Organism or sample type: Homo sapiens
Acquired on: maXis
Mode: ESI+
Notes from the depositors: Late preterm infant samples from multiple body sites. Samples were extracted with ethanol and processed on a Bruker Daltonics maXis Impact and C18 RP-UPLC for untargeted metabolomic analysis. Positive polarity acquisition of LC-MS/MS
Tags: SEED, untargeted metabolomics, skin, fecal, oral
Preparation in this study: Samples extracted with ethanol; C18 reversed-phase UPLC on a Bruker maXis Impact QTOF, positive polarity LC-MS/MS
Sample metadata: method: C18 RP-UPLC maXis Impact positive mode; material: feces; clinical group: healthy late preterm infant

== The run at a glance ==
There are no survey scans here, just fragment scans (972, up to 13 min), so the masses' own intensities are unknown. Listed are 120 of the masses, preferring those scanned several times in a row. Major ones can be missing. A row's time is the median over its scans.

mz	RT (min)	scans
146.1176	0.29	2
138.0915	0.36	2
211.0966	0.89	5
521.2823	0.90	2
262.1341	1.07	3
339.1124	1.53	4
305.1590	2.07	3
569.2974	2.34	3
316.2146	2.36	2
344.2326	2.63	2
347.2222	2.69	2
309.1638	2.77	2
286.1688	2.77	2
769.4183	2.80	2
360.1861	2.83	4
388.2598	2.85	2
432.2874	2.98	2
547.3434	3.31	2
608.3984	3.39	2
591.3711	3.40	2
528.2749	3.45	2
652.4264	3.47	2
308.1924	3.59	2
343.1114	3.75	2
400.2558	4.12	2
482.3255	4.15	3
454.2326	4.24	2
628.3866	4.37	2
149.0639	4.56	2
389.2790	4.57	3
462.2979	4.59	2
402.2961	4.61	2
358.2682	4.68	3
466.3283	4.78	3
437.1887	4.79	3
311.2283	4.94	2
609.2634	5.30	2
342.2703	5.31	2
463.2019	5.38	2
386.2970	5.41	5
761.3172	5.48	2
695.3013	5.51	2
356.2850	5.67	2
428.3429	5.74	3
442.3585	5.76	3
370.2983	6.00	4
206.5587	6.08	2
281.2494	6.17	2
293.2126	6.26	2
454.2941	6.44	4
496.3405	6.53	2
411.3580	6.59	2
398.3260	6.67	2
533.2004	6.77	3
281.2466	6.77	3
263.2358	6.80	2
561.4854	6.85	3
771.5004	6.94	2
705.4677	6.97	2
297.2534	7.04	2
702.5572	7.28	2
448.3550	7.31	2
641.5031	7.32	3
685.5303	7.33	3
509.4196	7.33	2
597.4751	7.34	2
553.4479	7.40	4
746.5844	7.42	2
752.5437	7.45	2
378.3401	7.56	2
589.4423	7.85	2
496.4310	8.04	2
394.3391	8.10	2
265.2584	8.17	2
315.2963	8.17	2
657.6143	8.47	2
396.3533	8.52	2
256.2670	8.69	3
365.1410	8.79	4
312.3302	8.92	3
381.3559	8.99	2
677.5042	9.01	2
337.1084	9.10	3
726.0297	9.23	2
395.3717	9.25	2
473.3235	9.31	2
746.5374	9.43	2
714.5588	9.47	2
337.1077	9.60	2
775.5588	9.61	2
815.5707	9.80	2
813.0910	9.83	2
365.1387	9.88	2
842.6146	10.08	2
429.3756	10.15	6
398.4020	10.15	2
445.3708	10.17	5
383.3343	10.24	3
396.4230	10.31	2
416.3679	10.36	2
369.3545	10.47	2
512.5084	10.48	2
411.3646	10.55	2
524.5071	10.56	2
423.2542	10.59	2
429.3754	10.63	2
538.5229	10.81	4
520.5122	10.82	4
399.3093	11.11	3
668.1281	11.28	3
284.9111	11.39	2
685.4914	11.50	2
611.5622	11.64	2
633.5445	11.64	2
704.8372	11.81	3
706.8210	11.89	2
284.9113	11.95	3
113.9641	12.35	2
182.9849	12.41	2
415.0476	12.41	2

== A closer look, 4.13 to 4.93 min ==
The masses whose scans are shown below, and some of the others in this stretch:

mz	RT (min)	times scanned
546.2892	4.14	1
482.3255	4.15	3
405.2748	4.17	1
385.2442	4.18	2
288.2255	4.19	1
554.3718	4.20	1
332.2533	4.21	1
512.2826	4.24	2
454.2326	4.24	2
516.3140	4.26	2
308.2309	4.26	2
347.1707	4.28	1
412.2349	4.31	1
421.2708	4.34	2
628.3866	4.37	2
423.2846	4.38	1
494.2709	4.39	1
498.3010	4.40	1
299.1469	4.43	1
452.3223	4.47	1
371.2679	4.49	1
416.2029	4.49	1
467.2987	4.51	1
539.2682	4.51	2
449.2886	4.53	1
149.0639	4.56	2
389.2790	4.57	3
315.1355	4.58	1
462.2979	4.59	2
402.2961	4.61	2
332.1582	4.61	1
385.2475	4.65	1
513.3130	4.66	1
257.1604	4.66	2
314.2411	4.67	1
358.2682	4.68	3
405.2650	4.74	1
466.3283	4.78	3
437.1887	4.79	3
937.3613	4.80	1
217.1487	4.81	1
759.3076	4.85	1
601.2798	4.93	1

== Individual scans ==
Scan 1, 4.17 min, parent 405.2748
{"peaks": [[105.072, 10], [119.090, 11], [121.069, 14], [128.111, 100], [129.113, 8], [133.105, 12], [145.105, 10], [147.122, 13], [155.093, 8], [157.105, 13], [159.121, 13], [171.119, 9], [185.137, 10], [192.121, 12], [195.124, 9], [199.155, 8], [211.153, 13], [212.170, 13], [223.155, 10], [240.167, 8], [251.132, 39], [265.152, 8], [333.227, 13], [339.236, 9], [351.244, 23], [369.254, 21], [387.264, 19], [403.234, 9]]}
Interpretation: Losses from the precursor: H2O to 387.264, 2 H2O to 369.254, 3 H2O to 351.244. No formula scored well. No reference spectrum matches.

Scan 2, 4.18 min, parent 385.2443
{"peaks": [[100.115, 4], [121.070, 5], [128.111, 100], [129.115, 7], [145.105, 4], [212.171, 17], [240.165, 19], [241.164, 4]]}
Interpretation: Composition C18H33N4O5+; not identified further. This scan alone may not settle the call. Some main peaks are unassigned, so the spectrum may be mixed.

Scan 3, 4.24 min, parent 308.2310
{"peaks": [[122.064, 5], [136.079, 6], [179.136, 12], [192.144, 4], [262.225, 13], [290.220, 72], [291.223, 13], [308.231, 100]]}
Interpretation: Losses from the precursor: H2O to 290.220, CH2O2 to 262.225. No formula scored well. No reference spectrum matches.

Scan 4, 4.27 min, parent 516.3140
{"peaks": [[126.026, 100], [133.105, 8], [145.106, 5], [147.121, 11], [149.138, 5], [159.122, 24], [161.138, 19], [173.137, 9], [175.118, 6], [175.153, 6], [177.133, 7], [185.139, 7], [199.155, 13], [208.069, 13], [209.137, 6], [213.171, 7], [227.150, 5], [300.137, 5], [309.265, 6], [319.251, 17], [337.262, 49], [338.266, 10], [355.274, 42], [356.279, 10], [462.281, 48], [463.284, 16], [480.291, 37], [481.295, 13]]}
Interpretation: Tentative composition C26H47NO7P+. This scan alone may not settle the call.

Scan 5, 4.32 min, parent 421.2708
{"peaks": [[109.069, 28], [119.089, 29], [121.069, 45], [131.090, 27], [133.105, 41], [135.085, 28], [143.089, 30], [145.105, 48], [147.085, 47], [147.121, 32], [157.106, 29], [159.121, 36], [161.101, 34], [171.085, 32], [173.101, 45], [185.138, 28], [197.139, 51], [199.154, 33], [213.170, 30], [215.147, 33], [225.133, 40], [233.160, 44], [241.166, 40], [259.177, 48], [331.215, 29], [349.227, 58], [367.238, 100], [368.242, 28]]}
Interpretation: Losses from the precursor: 3 H2O to 367.238. No formula scored well. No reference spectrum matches.

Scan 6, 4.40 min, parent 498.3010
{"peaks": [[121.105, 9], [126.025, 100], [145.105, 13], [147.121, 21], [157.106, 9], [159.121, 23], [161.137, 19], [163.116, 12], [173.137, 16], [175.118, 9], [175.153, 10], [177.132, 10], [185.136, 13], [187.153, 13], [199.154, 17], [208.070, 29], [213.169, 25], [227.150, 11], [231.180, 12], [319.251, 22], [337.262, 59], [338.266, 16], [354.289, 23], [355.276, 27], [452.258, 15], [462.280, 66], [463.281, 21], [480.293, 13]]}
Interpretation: Losses from the precursor: H2O to 480.293, 2 H2O to 462.280, C2H6O to 452.258. Ranked ion formulas (unconfirmed): C25H44N3O5S+, score 0.20. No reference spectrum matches.

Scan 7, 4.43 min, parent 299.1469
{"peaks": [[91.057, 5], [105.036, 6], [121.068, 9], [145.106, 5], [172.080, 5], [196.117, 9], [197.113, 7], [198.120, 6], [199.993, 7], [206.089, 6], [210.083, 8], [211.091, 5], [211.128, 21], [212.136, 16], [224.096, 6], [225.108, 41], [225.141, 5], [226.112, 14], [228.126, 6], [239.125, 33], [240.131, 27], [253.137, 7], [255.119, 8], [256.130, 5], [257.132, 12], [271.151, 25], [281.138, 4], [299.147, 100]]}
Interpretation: Losses from the precursor: H2O to 281.138, CO to 271.151, C2H4O2 to 239.125. No formula scored well. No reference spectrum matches.

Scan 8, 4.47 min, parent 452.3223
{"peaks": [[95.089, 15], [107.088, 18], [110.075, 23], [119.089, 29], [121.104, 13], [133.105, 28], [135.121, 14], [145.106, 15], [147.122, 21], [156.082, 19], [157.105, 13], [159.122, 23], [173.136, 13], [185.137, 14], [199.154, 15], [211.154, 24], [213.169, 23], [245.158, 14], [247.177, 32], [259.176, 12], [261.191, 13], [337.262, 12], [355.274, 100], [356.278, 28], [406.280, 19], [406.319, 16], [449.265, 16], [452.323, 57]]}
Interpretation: Losses from the precursor: CH2O2 to 406.319, C2H6O to 406.280. No formula scored well. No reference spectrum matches.

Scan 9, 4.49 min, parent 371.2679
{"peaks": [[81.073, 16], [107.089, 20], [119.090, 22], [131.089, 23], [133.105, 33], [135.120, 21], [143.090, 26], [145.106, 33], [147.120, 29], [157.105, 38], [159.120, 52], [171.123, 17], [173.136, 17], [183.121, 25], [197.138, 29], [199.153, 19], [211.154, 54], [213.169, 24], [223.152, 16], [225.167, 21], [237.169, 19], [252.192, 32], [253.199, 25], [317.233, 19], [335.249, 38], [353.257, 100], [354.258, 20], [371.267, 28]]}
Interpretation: Losses from the precursor: H2O to 353.257, 2 H2O to 335.249. No formula scored well. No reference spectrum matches.

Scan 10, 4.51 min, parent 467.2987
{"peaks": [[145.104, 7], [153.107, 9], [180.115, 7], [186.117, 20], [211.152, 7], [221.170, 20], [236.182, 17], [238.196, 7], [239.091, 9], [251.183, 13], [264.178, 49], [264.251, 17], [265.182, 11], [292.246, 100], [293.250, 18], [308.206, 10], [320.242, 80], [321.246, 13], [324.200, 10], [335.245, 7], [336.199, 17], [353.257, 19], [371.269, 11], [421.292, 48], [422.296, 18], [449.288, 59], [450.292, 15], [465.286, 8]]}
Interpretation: Losses from the precursor: H2O to 449.288, CH2O2 to 421.292. No formula scored well. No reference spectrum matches.

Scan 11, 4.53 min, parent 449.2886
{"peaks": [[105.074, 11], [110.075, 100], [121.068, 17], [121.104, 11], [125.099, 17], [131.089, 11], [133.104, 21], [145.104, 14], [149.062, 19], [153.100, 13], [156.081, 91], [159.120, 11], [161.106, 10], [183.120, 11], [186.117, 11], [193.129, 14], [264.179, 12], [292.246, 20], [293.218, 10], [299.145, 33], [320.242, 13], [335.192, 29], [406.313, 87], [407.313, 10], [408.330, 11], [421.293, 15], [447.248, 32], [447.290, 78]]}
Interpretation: Losses from the precursor: CO to 421.293. No formula scored well. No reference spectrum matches.

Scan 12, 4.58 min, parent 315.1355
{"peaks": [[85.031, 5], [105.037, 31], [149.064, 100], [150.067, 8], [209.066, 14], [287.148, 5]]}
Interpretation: Tentative composition C17H19N2O4+. This scan alone may not settle the call. Some main peaks are unassigned, so the spectrum may be mixed.

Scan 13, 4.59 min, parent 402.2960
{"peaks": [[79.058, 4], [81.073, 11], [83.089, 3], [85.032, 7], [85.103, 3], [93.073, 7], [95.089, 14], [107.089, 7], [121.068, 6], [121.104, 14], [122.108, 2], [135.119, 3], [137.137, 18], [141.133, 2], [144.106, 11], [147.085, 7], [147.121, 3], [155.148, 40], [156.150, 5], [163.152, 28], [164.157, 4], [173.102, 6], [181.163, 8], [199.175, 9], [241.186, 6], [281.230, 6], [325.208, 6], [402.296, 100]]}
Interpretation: Fragments with one fitting formula: 135.119 C10H15+, 85.103 C6H13+. No formula scored well. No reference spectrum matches.

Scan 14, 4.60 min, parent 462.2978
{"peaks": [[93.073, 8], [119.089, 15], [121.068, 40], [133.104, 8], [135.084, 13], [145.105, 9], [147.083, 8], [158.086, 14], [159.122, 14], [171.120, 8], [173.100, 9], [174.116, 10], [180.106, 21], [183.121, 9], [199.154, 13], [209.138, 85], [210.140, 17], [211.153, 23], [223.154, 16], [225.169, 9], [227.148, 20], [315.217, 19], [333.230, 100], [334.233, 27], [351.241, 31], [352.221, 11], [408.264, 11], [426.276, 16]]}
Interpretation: Losses from the precursor: 2 H2O to 426.276, 3 H2O to 408.264. No formula scored well. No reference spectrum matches.

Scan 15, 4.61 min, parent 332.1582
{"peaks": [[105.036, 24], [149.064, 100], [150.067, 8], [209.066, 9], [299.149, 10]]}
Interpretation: Tentative composition C17H22N3O4+. Another ion of the same compound would help confirm this. Some main peaks are unassigned, so the spectrum may be mixed.

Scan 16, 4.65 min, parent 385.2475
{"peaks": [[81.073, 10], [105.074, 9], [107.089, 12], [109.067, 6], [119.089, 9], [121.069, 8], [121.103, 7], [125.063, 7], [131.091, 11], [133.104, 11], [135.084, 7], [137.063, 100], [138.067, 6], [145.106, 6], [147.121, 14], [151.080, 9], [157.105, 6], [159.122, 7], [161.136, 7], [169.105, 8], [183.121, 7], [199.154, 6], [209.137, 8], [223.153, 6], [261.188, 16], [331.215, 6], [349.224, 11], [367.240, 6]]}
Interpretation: Fragments with one fitting formula: 121.103 C9H13+, 109.067 C7H9O+. No formula scored well. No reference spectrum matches.

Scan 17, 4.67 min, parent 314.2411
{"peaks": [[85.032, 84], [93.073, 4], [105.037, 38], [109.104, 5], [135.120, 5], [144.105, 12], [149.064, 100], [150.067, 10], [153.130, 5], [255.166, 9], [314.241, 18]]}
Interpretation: Tentative composition C18H33O4+. What was isolated is the M+1 isotope of that ion.

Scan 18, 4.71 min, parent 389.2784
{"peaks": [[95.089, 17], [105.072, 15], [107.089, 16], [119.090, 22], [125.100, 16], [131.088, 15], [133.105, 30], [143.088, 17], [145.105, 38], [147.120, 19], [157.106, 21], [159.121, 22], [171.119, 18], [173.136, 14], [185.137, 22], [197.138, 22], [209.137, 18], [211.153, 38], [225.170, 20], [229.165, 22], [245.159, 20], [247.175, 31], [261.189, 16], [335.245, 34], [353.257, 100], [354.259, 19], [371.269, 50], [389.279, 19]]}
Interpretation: Losses from the precursor: H2O to 371.269, 2 H2O to 353.257, 3 H2O to 335.245. No formula scored well. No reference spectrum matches.

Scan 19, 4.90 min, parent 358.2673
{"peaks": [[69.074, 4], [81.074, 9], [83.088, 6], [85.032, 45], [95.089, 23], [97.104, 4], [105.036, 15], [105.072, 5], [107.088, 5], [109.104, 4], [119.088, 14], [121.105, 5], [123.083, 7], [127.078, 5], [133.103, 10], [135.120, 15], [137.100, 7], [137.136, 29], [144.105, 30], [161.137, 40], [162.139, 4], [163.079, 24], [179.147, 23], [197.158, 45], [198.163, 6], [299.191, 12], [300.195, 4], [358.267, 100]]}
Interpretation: Fragments with one fitting formula: 127.078 C7H11O2+, 123.083 C8H11O+, 97.104 C7H13+. No formula scored well. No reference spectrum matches.

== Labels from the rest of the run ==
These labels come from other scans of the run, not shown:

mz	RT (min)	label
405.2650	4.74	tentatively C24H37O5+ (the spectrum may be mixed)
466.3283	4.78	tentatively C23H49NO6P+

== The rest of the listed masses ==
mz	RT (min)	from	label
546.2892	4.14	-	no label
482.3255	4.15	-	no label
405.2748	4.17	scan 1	no label
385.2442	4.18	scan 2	probably C18H33N4O5+ (the spectrum may be mixed)
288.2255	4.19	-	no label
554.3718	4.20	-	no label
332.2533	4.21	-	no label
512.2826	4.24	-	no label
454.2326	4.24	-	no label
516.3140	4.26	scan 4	tentatively C26H47NO7P+
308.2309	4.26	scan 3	no label
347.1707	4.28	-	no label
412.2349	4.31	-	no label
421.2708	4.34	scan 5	no label
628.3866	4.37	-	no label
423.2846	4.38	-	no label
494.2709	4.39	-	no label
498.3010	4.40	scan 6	no label
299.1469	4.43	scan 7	no label
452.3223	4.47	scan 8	no label
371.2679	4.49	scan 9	no label
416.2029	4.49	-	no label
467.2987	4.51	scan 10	no label
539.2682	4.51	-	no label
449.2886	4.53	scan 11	no label
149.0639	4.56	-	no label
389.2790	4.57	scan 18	no label
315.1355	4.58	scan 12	tentatively C17H19N2O4+ (the spectrum may be mixed)
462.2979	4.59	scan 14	no label
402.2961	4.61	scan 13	no label
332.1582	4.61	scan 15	tentatively C17H22N3O4+ (the spectrum may be mixed)
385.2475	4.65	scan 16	no label
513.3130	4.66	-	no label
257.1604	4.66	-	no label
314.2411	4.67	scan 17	perhaps an isotope peak of C18H33O4+
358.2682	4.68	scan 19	no label
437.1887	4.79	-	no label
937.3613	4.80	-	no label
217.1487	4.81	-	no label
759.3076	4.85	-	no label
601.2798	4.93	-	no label